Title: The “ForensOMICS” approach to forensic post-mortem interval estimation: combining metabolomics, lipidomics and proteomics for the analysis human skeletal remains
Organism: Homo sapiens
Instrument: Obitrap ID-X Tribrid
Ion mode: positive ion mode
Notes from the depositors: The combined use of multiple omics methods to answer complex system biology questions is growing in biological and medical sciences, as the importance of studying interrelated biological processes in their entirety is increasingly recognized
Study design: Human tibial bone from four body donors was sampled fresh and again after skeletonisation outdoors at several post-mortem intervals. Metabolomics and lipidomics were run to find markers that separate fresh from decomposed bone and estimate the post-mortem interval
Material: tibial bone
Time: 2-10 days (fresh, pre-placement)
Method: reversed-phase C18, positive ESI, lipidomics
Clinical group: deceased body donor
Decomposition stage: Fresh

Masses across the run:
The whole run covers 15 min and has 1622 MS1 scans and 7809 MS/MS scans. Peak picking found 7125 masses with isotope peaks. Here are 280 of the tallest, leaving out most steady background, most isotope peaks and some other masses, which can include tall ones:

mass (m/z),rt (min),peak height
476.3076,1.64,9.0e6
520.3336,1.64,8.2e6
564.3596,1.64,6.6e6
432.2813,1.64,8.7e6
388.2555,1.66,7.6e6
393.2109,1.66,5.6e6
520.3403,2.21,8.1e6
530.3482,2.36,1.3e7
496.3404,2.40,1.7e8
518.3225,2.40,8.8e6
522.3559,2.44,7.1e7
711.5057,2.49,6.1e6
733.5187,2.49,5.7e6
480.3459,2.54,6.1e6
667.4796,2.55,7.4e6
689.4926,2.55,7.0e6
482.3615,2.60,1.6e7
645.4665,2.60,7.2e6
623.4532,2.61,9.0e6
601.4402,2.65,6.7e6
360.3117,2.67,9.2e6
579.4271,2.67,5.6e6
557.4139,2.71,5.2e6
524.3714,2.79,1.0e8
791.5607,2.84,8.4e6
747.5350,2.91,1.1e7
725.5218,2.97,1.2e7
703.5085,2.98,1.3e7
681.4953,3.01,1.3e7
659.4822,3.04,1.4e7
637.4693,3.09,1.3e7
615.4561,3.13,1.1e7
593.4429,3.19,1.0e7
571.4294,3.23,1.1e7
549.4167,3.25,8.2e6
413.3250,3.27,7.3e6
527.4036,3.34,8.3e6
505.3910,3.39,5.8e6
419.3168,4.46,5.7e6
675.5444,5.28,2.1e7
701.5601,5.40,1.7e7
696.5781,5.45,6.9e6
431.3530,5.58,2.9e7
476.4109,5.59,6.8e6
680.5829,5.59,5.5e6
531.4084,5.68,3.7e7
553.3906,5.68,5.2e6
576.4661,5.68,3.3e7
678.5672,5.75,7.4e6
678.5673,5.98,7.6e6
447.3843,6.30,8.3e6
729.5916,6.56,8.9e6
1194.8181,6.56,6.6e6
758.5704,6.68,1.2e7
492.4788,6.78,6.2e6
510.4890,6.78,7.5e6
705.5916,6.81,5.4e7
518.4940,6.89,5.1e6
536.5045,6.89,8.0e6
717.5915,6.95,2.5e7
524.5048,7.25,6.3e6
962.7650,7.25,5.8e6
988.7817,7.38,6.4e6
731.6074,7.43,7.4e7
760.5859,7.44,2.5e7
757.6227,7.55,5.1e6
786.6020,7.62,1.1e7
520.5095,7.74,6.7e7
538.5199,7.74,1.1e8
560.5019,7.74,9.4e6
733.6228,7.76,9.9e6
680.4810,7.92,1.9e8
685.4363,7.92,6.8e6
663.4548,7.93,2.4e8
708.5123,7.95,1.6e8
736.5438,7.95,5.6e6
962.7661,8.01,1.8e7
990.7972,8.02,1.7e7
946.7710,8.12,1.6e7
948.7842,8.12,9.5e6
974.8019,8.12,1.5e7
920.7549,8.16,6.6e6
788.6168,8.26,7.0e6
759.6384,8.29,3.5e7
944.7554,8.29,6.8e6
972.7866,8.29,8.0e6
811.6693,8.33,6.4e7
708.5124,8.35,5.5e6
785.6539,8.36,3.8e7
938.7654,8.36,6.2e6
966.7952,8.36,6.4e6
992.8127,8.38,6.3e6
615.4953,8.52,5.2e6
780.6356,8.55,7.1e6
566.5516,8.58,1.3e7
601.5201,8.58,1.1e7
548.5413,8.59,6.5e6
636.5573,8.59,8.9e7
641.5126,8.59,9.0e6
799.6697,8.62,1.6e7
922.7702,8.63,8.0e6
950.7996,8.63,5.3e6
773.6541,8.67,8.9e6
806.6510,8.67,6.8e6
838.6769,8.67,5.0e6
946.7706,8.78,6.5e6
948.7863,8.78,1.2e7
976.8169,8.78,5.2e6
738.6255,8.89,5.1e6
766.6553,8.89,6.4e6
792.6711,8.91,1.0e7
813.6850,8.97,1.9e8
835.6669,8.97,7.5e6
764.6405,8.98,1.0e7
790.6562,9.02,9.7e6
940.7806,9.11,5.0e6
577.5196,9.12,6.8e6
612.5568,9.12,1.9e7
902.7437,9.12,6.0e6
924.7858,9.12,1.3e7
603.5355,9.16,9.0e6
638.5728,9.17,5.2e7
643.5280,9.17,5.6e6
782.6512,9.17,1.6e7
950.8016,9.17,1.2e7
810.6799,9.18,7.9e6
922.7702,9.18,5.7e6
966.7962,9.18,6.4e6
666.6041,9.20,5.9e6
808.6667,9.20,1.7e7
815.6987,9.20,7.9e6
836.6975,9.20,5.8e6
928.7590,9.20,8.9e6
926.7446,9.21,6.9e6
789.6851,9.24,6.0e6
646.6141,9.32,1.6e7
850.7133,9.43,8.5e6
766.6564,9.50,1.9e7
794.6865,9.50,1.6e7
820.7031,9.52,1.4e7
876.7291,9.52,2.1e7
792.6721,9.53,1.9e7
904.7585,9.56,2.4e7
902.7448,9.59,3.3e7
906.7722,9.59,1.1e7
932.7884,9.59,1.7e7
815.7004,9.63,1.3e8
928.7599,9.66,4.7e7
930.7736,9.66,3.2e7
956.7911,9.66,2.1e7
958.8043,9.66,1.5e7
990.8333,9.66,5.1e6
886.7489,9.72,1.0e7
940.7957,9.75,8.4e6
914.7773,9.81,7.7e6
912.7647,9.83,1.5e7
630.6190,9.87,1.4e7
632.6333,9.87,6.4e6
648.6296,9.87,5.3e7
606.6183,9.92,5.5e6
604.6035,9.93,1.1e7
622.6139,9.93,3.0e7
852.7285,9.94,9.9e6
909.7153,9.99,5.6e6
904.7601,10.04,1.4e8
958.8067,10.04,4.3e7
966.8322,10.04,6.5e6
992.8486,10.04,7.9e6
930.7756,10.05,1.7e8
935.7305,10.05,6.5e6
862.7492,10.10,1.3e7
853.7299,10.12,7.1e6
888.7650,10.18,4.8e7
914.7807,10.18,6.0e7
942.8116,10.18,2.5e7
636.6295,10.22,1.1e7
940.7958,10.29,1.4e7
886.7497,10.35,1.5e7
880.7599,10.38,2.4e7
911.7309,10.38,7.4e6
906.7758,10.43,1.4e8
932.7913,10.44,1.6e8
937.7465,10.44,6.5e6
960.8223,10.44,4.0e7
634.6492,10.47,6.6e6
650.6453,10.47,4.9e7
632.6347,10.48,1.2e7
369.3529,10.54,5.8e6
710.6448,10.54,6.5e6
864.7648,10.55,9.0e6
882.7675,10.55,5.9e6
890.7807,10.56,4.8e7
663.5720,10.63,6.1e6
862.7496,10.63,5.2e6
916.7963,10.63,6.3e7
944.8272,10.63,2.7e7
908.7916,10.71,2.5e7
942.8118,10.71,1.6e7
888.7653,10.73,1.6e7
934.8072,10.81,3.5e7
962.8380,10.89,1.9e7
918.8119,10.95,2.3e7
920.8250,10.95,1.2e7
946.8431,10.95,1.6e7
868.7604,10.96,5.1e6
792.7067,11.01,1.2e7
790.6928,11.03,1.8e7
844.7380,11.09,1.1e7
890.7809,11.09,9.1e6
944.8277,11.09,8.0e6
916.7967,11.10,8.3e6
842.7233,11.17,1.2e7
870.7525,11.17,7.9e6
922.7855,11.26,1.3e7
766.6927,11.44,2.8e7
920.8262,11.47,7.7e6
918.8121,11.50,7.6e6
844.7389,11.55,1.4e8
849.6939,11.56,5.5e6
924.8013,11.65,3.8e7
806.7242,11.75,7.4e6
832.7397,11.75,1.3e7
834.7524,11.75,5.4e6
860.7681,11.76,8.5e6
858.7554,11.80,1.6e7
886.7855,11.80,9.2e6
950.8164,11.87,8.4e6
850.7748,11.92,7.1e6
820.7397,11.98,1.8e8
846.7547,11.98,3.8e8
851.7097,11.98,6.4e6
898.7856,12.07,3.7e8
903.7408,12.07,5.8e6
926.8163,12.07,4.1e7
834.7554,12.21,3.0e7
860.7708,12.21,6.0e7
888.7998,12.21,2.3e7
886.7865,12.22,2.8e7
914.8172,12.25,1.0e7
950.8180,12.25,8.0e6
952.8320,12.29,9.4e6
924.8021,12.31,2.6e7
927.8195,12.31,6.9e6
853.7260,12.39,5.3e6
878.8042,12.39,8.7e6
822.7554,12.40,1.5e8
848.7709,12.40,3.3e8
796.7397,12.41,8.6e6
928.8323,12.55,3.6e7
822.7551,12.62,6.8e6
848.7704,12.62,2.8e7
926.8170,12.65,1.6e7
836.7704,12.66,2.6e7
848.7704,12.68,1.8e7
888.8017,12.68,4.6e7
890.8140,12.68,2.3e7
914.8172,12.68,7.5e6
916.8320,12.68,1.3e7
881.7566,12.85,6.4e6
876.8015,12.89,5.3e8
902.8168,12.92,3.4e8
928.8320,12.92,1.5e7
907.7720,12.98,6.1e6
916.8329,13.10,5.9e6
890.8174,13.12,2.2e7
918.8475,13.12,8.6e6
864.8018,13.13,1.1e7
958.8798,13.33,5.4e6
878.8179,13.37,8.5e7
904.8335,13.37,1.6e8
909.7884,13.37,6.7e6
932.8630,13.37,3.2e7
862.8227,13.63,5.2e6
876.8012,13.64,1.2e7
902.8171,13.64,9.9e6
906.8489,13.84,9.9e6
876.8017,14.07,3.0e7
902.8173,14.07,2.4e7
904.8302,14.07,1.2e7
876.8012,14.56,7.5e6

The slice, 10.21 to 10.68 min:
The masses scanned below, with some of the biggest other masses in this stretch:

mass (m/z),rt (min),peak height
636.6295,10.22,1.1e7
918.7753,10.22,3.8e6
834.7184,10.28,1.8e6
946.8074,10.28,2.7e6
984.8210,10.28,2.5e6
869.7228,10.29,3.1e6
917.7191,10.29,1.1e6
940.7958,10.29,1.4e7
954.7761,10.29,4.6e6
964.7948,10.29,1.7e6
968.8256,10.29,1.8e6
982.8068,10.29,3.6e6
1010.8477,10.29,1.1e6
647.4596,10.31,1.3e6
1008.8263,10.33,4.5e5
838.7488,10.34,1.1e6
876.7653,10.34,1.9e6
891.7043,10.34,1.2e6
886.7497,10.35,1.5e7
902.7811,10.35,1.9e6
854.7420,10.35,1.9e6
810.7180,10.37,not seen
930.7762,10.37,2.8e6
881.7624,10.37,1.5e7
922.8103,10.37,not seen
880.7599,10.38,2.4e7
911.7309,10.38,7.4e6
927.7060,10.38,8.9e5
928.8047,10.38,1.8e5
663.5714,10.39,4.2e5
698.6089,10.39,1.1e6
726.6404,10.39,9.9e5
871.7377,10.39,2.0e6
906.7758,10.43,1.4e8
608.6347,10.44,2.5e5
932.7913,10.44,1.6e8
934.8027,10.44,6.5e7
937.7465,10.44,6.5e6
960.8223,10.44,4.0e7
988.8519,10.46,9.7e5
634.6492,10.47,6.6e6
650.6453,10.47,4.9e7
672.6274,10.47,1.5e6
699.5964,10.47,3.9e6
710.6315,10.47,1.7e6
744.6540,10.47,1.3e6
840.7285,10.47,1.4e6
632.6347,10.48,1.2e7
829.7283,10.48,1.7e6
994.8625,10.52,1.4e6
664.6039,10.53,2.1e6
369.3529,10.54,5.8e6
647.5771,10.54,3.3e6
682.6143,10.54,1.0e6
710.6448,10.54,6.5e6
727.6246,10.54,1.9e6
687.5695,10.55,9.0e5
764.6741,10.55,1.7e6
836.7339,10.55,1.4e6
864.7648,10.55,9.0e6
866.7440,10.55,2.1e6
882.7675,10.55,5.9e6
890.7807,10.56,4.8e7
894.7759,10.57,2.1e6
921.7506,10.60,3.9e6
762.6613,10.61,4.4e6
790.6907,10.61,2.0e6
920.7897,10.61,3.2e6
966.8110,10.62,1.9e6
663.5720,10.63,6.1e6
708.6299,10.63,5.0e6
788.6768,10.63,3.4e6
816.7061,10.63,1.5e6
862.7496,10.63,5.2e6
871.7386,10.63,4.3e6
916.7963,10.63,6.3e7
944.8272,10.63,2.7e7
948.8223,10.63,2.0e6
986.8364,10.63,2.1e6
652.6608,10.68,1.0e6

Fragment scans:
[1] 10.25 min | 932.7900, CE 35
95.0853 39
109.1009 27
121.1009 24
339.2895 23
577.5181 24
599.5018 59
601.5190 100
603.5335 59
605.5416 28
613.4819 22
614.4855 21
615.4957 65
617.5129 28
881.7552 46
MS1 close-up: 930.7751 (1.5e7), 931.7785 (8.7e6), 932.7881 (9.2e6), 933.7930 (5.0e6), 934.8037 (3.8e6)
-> Likely formula C57H102O8 ([M+NH4]+, ion C57H106NO8+). Class: Glycerolipids.
Annotated peaks: 95.0853: C7H11+ | 109.1009: C8H13+ | 121.1009: C9H13+ | 339.2895: C21H39O3+ | 577.5181: C37H69O4+ | 599.5018: C39H67O4+ | 601.5190: C39H69O4+ | 603.5335: C39H71O4+ | 615.4957: C39H67O5+ | 617.5129: C39H69O5+

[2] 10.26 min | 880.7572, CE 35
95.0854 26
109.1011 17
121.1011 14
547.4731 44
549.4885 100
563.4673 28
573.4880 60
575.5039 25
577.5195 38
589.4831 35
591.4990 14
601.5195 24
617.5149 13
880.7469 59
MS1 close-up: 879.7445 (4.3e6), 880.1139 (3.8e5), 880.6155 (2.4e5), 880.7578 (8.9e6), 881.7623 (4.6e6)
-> Likely formula C53H98O8 ([M+NH4]+, ion C53H102NO8+). Class: Glycerolipids.
Annotated peaks: 95.0854: C7H11+ | 109.1011: C8H13+ | 121.1011: C9H13+ | 547.4731: C35H63O4+ | 549.4885: C35H65O4+ | 563.4673: C35H63O5+ | 575.5039: C37H67O4+ | 577.5195: C37H69O4+ | 591.4990: C37H67O5+

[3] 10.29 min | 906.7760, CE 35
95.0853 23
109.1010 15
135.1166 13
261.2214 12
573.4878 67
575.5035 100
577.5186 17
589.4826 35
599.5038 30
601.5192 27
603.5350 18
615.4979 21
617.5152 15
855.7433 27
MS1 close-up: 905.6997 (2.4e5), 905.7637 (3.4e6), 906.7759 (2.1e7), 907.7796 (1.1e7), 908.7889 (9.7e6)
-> Ion formula probably C55H104NO8+.
Annotated peaks: 95.0853: C7H11+ | 109.1010: C8H13+ | 135.1166: C10H15+ | 261.2214: C18H29O+ | 573.4878: C37H65O4+ | 575.5035: C37H67O4+ | 577.5186: C37H69O4+ | 589.4826: C37H65O5+ | 601.5192: C39H69O4+ | 603.5350: C39H71O4+ | 617.5152: C39H69O5+

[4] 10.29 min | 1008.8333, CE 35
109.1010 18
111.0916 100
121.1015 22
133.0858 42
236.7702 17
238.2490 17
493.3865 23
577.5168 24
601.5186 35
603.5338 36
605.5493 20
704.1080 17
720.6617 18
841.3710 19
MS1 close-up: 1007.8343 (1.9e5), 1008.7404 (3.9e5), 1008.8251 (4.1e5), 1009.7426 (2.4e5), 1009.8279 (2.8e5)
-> Fragments with one fitting formula: 133.0858 C6H13O3+, 121.1015 C9H13+, 111.0916 C6H11N2+, 109.1010 C8H13+. Possible markers: 133.0858 (polyethylene glycol unit). Formula: undetermined. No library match.

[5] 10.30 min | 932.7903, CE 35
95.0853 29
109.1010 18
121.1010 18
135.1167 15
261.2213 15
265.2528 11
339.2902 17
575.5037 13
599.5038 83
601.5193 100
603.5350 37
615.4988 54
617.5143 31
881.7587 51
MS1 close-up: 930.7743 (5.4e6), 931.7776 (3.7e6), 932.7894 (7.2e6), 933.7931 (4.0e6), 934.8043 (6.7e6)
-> Likely formula C57H102O8 ([M+NH4]+, ion C57H106NO8+). Class: Glycerolipids.
Annotated peaks: 95.0853: C7H11+ | 109.1010: C8H13+ | 121.1010: C9H13+ | 135.1167: C10H15+ | 261.2213: C18H29O+ | 265.2528: C18H33O+ | 339.2902: C21H39O3+ | 575.5037: C37H67O4+ | 599.5038: C39H67O4+ | 601.5193: C39H69O4+ | 603.5350: C39H71O4+ | 615.4988: C39H67O5+ | 617.5143: C39H69O5+

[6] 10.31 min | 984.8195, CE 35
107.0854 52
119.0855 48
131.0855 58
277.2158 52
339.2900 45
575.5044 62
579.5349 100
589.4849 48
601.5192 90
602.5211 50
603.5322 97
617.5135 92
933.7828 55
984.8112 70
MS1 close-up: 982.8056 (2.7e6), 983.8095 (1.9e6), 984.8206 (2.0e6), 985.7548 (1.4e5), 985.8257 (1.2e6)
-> Fragments with one fitting formula: 131.0855 C10H11+, 119.0855 C9H11+, 107.0854 C8H11+. Formula: undetermined. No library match.

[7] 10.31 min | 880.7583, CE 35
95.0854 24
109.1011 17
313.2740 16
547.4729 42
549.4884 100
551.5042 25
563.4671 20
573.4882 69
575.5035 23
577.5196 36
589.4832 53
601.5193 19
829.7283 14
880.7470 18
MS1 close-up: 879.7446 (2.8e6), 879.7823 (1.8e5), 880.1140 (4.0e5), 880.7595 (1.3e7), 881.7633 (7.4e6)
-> Ion formula probably C53H102NO8+.
Annotated peaks: 95.0854: C7H11+ | 109.1011: C8H13+ | 313.2740: C19H37O3+ | 547.4729: C35H63O4+ | 549.4884: C35H65O4+ | 551.5042: C35H67O4+ | 563.4671: C35H63O5+ | 575.5035: C37H67O4+ | 577.5196: C37H69O4+

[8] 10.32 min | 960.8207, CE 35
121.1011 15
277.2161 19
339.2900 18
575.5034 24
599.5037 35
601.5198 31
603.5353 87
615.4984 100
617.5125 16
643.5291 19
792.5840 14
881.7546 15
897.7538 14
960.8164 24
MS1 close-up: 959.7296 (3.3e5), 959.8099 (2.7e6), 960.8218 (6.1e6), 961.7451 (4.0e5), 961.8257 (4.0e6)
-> Ion formula probably C59H110NO8+.
Annotated peaks: 121.1011: C9H13+ | 277.2161: C18H29O2+ | 339.2900: C21H39O3+ | 575.5034: C37H67O4+ | 599.5037: C39H67O4+ | 601.5198: C39H69O4+ | 603.5353: C39H71O4+ | 615.4984: C39H67O5+ | 617.5125: C39H69O5+ | 643.5291: C41H71O5+ | 897.7538: C57H101O7+ | 960.8164: precursor

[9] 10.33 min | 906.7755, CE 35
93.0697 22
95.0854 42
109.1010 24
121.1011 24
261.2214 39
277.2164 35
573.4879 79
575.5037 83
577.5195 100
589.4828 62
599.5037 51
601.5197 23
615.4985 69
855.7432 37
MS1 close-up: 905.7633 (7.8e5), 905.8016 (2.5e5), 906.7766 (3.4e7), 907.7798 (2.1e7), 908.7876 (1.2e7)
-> Ion formula probably C55H104NO8+.
Annotated peaks: 93.0697: C7H9+ | 95.0854: C7H11+ | 109.1010: C8H13+ | 121.1011: C9H13+ | 261.2214: C18H29O+ | 277.2164: C18H29O2+ | 573.4879: C37H65O4+ | 575.5037: C37H67O4+ | 577.5195: C37H69O4+ | 589.4828: C37H65O5+ | 601.5197: C39H69O4+

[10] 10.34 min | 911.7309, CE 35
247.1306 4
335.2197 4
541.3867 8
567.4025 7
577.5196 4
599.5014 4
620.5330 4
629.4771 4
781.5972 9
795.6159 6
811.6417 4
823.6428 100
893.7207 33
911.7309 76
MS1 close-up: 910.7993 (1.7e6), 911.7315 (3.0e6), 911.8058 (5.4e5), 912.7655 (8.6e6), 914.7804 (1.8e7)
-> Ion formula probably C55H100NaO8+.
Annotated peaks: 247.1306: C13H20NaO3+ | 541.3867: C32H54NaO5+ | 567.4025: C34H56NaO5+ | 781.5972: C47H82NaO7+ | 823.6428: C50H88NaO7+ loss of C5H12O | 893.7207: C55H98NaO7+ loss of H2O | 911.7309: precursor

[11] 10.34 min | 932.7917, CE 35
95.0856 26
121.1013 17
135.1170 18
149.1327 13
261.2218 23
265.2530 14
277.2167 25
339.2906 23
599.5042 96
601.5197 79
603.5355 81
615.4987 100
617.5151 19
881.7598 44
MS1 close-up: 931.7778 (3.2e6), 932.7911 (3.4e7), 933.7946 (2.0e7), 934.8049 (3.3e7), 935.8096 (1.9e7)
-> Ion formula C57H106NO8+; adduct and structure open.
Annotated peaks: 95.0856: C7H11+ | 121.1013: C9H13+ | 135.1170: C10H15+ | 149.1327: C11H17+ | 261.2218: C18H29O+ | 265.2530: C18H33O+ | 277.2167: C18H29O2+ | 339.2906: C24H37N+• | 599.5042: C39H67O4+ | 601.5197: C39H69O4+ | 603.5355: C39H71O4+ | 615.4987: C39H67O5+ | 617.5151: C39H69O5+

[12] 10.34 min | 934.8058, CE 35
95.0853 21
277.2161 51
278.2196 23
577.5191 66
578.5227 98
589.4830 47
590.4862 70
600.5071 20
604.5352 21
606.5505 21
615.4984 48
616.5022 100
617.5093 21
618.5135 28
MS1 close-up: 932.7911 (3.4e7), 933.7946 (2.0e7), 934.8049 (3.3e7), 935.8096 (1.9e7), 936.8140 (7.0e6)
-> Ion formula probably C57H108NO8+.

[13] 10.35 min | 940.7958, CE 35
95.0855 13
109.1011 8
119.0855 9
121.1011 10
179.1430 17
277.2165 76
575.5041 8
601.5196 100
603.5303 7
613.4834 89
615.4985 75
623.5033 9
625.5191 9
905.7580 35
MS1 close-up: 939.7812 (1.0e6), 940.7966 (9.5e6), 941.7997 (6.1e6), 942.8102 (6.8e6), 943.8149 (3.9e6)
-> Ion formula probably C59H106NO7+.
Annotated peaks: 95.0855: C7H11+ | 109.1011: C8H13+ | 119.0855: C9H11+ | 121.1011: C9H13+ | 179.1430: C12H19O+ | 277.2165: C18H29O2+ | 575.5041: C37H67O4+ | 601.5196: C39H69O4+ | 613.4834: C39H65O5+ | 615.4985: C39H67O5+ | 623.5033: C41H67O4+ | 625.5191: C41H69O4+ | 905.7580: C59H101O6+ loss of H2O + NH3

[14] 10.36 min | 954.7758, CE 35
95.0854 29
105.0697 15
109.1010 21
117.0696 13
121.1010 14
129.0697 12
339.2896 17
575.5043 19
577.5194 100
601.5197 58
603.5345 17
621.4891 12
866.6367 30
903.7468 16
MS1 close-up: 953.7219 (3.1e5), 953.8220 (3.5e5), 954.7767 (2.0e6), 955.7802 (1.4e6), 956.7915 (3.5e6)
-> Ion formula C57H105NNaO8+; adduct and structure open. Another ion of the same compound would help confirm this.
Annotated peaks: 95.0854: C7H11+ | 105.0697: C8H9+ | 109.1010: C8H13+ | 117.0696: C9H9+ | 121.1010: C9H13+ | 129.0697: C10H9+ | 339.2896: C21H39O3+ | 575.5043: C37H67O4+ | 577.5194: C37H69O4+ | 601.5197: C39H69O4+ | 603.5345: C39H71O4+

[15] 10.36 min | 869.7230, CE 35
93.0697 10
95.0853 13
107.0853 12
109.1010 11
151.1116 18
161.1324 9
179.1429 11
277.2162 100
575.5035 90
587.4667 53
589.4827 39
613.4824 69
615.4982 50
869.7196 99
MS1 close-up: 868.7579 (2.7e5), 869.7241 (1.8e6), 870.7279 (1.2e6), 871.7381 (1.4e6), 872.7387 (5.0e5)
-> Ion formula probably C53H98NaO7+.
Annotated peaks: 93.0697: C7H9+ | 95.0853: C7H11+ | 107.0853: C8H11+ | 109.1010: C8H13+ | 151.1116: C10H15O+ | 161.1324: C12H17+ | 179.1429: C12H19O+ | 277.2162: C18H29O2+ | 575.5035: C37H67O4+ | 587.4667: C37H63O5+ | 589.4827: C37H65O5+ | 615.4982: C39H67O5+ | 869.7196: precursor

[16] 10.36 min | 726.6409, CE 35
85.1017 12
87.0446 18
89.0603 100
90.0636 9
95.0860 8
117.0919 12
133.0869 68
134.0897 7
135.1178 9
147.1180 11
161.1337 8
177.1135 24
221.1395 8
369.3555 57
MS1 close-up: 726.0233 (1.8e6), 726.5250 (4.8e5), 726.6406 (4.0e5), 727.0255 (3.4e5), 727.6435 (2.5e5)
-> Fragments with one fitting formula: 95.0860 C7H11+, 89.0603 C4H9O2+, 87.0446 C4H7O2+, 85.1017 C6H13+. Possible markers: 89.0603 (polyethylene glycol unit). Formula: undetermined. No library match. The spectrum may be mixed.

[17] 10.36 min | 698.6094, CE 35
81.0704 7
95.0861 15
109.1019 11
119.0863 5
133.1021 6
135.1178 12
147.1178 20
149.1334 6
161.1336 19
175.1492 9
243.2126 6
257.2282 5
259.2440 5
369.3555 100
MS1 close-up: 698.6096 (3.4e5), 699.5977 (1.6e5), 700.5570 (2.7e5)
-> Ion formula probably C45H80NO4+. The call may need more than this one scan. Some main peaks are unassigned, so the spectrum may be mixed.

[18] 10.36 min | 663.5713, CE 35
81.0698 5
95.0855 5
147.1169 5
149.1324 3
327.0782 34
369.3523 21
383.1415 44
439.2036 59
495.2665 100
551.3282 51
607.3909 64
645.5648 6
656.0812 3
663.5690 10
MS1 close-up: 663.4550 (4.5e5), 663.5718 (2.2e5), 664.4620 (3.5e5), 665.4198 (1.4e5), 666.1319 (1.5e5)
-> Ion formula C45H75O3+; adduct and structure open. A better scan would help confirm this. Some main peaks are unassigned, so the spectrum may be mixed. The spectrum may be mixed.

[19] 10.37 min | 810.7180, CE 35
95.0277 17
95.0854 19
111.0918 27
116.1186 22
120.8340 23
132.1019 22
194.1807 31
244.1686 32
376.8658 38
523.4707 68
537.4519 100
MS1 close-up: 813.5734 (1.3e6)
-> Ion formula probably C49H96NO7+. A better scan would help confirm this.
Annotated peaks: 95.0854: C7H11+ | 132.1019: C6H14NO2+ | 244.1686: C16H22NO+ | 523.4707: C33H63O4+ | 537.4519: C33H61O5+

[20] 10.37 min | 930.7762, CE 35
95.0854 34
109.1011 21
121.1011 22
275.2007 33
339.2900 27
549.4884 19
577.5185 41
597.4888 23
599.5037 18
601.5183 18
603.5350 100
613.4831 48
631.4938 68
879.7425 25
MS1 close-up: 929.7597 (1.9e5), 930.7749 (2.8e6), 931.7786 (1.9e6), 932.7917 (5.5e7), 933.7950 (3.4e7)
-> Ion formula probably C57H104NO8+.
Annotated peaks: 95.0854: C7H11+ | 109.1011: C8H13+ | 121.1011: C9H13+ | 275.2007: C18H27O2+ | 339.2900: C21H39O3+ | 549.4884: C35H65O4+ | 577.5185: C37H69O4+ | 597.4888: C39H65O4+ | 599.5037: C39H67O4+ | 601.5183: C39H69O4+ | 603.5350: C39H71O4+ | 613.4831: C39H65O5+ | 631.4938: C39H67O6+

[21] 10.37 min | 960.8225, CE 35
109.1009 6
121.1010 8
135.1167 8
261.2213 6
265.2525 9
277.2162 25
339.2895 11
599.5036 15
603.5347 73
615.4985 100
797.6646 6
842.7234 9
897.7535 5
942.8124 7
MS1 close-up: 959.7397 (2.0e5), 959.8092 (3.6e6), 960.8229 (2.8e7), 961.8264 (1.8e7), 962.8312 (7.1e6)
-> Ion formula probably C59H110NO8+.
Annotated peaks: 109.1009: C8H13+ | 121.1010: C9H13+ | 135.1167: C10H15+ | 261.2213: C18H29O+ | 265.2525: C18H33O+ | 277.2162: C18H29O2+ | 339.2895: C21H39O3+ | 599.5036: C39H67O4+ | 603.5347: C39H71O4+ | 615.4985: C39H67O5+ | 842.7234: C53H96NO6+ | 897.7535: C57H101O7+ | 942.8124: C59H108NO7+ loss of H2O

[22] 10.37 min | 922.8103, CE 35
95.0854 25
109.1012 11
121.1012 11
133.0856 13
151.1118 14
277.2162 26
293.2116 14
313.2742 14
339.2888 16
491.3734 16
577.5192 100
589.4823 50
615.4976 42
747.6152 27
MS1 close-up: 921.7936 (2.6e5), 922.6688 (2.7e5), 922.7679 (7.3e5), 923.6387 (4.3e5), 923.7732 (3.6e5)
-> Fragments with one fitting formula: 151.1118 C10H15O+, 133.0856 C6H13O3+, 121.1012 C9H13+, 109.1012 C8H13+, 95.0854 C7H11+. Formula: undetermined. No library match.

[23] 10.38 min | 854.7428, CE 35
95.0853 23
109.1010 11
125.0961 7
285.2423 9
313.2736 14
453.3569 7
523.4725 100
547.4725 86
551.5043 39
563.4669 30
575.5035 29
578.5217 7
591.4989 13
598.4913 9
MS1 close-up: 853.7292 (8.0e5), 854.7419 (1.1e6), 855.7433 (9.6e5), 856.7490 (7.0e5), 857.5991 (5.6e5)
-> Fragments with one fitting formula: 125.0961 C8H13O+, 109.1010 C8H13+, 95.0853 C7H11+. Formula: undetermined. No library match.

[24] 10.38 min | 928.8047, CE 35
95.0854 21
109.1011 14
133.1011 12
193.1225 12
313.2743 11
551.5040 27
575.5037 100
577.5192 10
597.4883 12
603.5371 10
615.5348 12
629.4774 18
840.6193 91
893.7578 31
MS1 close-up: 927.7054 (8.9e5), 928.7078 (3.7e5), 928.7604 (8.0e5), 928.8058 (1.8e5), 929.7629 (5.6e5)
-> Fragments with one fitting formula: 133.1011 C10H13+, 109.1011 C8H13+, 95.0854 C7H11+. Formula: undetermined. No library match. The spectrum may be mixed.

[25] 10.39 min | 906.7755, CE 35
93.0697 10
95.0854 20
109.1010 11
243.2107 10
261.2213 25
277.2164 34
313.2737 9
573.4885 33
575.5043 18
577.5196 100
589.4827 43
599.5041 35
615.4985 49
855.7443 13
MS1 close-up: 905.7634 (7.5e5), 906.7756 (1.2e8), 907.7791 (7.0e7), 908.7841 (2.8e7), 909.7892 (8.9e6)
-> Ion formula probably C55H104NO8+.
Annotated peaks: 93.0697: C7H9+ | 95.0854: C7H11+ | 109.1010: C8H13+ | 243.2107: C18H27+ | 261.2213: C18H29O+ | 277.2164: C18H29O2+ | 313.2737: C19H37O3+ | 573.4885: C37H65O4+ | 575.5043: C37H67O4+ | 577.5196: C37H69O4+ | 589.4827: C37H65O5+

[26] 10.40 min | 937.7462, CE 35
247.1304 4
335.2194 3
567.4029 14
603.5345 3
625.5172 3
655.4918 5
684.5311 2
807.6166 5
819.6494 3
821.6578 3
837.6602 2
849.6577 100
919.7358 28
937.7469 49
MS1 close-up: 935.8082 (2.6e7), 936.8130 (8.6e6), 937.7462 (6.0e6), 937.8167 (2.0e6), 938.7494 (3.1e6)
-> Appears at about the same time as scan 1, and the two masses fit one molecule, C57H102O8, as [M+NH4]+ there and [M+Na]+ here. That would make the ion C57H102NaO8+.
Annotated peaks: 247.1304: C13H20NaO3+ | 567.4029: C34H56NaO5+ | 849.6577: C52H90NaO7+ loss of C5H12O | 919.7358: C57H100NaO7+ loss of H2O | 937.7469: precursor

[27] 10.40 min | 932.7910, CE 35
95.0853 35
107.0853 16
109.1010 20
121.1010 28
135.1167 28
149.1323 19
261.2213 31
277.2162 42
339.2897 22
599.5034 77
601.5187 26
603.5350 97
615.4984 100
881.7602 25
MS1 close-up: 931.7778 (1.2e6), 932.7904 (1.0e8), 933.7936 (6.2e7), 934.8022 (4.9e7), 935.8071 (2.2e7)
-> Likely formula C57H102O8 ([M+NH4]+, ion C57H106NO8+). Class: Glycerolipids.
Annotated peaks: 95.0853: C7H11+ | 107.0853: C8H11+ | 109.1010: C8H13+ | 121.1010: C9H13+ | 135.1167: C10H15+ | 149.1323: C11H17+ | 261.2213: C18H29O+ | 277.2162: C18H29O2+ | 339.2897: C21H39O3+ | 599.5034: C39H67O4+ | 601.5187: C39H69O4+ | 603.5350: C39H71O4+ | 615.4984: C39H67O5+

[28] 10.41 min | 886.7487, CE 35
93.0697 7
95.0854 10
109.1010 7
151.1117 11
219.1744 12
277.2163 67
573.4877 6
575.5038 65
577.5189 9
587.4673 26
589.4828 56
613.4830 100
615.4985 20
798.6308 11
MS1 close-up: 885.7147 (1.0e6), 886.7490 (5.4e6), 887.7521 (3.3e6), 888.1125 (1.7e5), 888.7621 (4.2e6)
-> Ion formula probably C55H100NO7+.
Annotated peaks: 93.0697: C7H9+ | 95.0854: C7H11+ | 109.1010: C8H13+ | 151.1117: C10H15O+ | 219.1744: C15H23O+ | 277.2163: C18H29O2+ | 573.4877: C37H65O4+ | 575.5038: C37H67O4+ | 577.5189: C37H69O4+ | 587.4673: C37H63O5+ | 589.4828: C37H65O5+ | 613.4830: C39H65O5+ | 615.4985: C39H67O5+

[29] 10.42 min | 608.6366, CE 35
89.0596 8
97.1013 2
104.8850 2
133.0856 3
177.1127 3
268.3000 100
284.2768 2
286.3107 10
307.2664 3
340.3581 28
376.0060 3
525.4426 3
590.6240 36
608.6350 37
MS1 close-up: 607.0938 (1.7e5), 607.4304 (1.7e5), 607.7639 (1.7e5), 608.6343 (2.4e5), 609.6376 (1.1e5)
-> Likely formula C40H81NO2 ([M+H]+, ion C40H82NO2+). Class: Fatty Acyls.
Annotated peaks: 268.3000: C18H38N+ | 286.3107: C18H40NO+ | 340.3581: C22H46NO+ | 590.6240: C40H80NO+ loss of H2O | 608.6350: precursor

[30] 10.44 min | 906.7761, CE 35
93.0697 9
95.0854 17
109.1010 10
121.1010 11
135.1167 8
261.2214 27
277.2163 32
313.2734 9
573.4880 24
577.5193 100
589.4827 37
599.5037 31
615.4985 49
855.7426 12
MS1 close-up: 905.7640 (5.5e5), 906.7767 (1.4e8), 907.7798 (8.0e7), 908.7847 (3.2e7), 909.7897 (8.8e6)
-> Tentative: TG 52:3;O2 (C55H100O8, [M+NH4]+). Belongs to triacylglycerol.
Annotated peaks: 109.1010: C8H13+ | 121.1010: C9H13+ | 135.1167: C10H15+ | 261.2214: C18H29O+ | 277.2163: C18H29O2+ | 313.2734: C19H37O3+ | 573.4880: C37H65O4+ | 577.5193: C37H69O4+ | 589.4827: C37H65O5+

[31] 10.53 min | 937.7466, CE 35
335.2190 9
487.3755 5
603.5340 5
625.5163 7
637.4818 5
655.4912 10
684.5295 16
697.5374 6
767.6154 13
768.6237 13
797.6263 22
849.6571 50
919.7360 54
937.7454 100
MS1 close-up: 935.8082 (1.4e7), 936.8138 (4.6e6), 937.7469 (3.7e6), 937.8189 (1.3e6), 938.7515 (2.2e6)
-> This mass peaks at the same time as that of scan 1, and together they fit one molecule, C57H102O8, as [M+NH4]+ there and [M+Na]+ here. So this ion is probably C57H102NaO8+.
Annotated peaks: 335.2190: C18H32NaO4+ | 487.3755: C29H52NaO4+ | 637.4818: C39H66NaO5+ | 849.6571: C52H90NaO7+ loss of C5H12O | 919.7360: C57H100NaO7+ loss of H2O | 937.7454: precursor

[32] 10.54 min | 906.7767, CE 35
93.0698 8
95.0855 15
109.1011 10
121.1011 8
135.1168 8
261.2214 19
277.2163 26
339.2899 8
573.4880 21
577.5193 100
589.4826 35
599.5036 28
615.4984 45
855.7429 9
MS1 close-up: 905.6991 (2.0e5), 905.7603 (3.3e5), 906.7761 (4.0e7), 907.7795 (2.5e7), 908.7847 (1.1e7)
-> Tentative: TG 52:3;O2 (C55H100O8, [M+NH4]+).
Annotated peaks: 109.1011: C8H13+ | 121.1011: C9H13+ | 135.1168: C10H15+ | 261.2214: C18H29O+ | 277.2163: C18H29O2+ | 339.2899: C21H39O3+ | 573.4880: C37H65O4+ | 577.5193: C37H69O4+ | 589.4826: C37H65O5+

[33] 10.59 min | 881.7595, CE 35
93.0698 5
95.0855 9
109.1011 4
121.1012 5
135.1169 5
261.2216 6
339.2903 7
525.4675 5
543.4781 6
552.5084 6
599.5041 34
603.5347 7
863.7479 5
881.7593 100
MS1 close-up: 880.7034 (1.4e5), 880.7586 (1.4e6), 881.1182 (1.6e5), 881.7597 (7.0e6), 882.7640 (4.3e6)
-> Likely formula C57H100O6 ([M+H]+, ion C57H101O6+). Class: Glycerolipids.
Annotated peaks: 93.0698: C7H9+ | 95.0855: C7H11+ | 109.1011: C8H13+ | 121.1012: C9H13+ | 135.1169: C10H15+ | 261.2216: C18H29O+ | 339.2903: C21H39O3+ | 525.4675: C36H61O2+ | 543.4781: C36H63O3+ | 599.5041: C39H67O4+ | 603.5347: C39H71O4+ | 863.7479: C57H99O5+ loss of H2O | 881.7593: precursor

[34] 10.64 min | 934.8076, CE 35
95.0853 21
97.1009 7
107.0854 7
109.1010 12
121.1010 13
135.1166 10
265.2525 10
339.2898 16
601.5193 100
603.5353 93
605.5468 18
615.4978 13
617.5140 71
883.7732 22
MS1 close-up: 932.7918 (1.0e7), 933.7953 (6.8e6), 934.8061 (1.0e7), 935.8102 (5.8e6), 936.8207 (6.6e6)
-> Likely formula C57H104O8 ([M+NH4]+, ion C57H108NO8+). Class: Glycerolipids.
Annotated peaks: 95.0853: C7H11+ | 97.1009: C7H13+ | 107.0854: C8H11+ | 109.1010: C8H13+ | 121.1010: C9H13+ | 135.1166: C10H15+ | 265.2525: C18H33O+ | 339.2898: C21H39O3+ | 601.5193: C39H69O4+ | 603.5353: C39H71O4+ | 617.5140: C39H69O5+

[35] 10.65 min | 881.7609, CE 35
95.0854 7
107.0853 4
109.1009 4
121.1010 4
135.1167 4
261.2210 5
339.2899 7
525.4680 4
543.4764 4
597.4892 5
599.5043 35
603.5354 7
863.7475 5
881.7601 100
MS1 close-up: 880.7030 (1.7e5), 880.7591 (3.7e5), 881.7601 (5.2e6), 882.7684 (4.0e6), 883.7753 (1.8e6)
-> Likely formula C57H100O6 ([M+H]+, ion C57H101O6+). Class: Glycerolipids.
Annotated peaks: 95.0854: C7H11+ | 107.0853: C8H11+ | 109.1009: C8H13+ | 121.1010: C9H13+ | 135.1167: C10H15+ | 261.2210: C18H29O+ | 339.2899: C21H39O3+ | 525.4680: C36H61O2+ | 543.4764: C36H63O3+ | 597.4892: C39H65O4+ | 599.5043: C39H67O4+ | 603.5354: C39H71O4+ | 863.7475: C57H99O5+ loss of H2O | 881.7601: precursor

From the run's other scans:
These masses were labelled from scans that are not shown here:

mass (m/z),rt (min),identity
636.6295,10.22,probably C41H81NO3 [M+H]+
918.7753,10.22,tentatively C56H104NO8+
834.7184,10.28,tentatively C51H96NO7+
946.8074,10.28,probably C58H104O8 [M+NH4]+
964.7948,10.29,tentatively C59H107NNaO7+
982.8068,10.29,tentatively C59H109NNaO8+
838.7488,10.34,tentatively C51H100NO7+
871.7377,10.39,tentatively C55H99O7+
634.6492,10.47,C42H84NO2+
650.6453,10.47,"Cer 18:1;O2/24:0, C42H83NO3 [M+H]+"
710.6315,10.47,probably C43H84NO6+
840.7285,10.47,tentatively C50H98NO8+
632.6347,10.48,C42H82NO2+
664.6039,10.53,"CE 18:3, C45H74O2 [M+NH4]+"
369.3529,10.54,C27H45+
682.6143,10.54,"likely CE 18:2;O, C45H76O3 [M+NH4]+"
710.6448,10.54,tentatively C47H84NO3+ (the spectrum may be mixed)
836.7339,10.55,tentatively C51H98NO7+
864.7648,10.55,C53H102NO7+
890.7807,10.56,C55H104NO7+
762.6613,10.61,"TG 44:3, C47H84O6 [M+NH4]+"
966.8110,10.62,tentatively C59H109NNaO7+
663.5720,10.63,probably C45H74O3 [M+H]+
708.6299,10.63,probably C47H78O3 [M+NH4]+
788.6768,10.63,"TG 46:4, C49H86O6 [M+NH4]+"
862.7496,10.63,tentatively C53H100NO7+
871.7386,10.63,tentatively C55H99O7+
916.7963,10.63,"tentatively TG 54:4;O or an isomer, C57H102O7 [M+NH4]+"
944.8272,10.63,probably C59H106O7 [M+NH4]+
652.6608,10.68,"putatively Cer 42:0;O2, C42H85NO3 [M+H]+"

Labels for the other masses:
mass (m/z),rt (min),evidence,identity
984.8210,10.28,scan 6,not assigned
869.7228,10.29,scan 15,tentatively C53H98NaO7+
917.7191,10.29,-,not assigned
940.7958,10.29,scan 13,tentatively C59H106NO7+
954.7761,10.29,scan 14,probably C57H105NNaO8+
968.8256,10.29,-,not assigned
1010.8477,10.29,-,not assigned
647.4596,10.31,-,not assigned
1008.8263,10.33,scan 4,not assigned
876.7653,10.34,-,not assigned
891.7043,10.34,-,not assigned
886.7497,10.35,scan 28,tentatively C55H100NO7+
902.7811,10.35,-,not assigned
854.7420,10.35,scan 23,not assigned
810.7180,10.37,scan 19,"tentatively C49H96NO7+ (not in the survey scan, so doubtful)"
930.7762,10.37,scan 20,tentatively C57H104NO8+
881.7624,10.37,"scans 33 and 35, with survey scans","probably an isotope peak of 880.7599, and not the ion that its scan alone suggests"
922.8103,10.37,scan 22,not assigned
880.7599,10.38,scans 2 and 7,probably C53H98O8 [M+NH4]+
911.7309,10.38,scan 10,tentatively C55H100NaO8+
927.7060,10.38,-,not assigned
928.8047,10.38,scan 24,not assigned
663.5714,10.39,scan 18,probably C45H75O3+ (the spectrum may be mixed)
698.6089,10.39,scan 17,tentatively C45H80NO4+ (the spectrum may be mixed)
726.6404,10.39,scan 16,not assigned
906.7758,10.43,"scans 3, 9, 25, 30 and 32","tentatively TG 52:3;O2 or an isomer, C55H100O8 [M+NH4]+"
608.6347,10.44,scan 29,probably C40H81NO2 [M+H]+
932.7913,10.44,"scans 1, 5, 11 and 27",probably C57H102O8 [M+NH4]+
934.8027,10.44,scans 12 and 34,probably C57H104O8 [M+NH4]+
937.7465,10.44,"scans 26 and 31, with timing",probably [M+Na]+ of the molecule that gives 932.7913 (C57H102O8)
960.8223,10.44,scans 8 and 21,tentatively C59H110NO8+
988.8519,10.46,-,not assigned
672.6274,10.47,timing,probably [M+Na]+ of the molecule that gives 650.6453 (Cer 18:1;O2/24:0)
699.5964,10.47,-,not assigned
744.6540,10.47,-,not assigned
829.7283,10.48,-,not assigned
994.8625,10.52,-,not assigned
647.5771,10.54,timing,probably [M+H-H2O]+ of the molecule that gives 682.6143 (likely CE 18:2;O)
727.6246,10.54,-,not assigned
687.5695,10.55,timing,probably [M+Na]+ of the molecule that gives 682.6143 (likely CE 18:2;O)
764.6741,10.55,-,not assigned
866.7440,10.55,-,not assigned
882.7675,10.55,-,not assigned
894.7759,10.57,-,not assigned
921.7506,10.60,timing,probably [M+Na]+ of the molecule that gives 916.7963 (tentatively TG 54:4;O or an isomer)
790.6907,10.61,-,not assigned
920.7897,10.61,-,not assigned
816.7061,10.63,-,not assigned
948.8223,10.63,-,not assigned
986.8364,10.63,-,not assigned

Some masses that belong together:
- At 10.44 min, 2 masses probably come from one molecule, C57H102O8: 932.7913 [M+NH4]+ and 937.7465 [M+Na]+.
- At 10.47 min, 2 masses probably come from one molecule, Cer 18:1;O2/24:0 (C42H83NO3): 650.6453 [M+H]+ and 672.6274 [M+Na]+.
- At 10.54 min, 3 masses probably come from one molecule, likely CE 18:2;O (C45H76O3): 682.6143 [M+NH4]+, 687.5695 [M+Na]+ and 647.5771 [M+H-H2O]+.
- At 10.63 min, 2 masses probably come from one molecule, tentatively TG 54:4;O or an isomer (C57H102O7): 916.7963 [M+NH4]+ and 921.7506 [M+Na]+.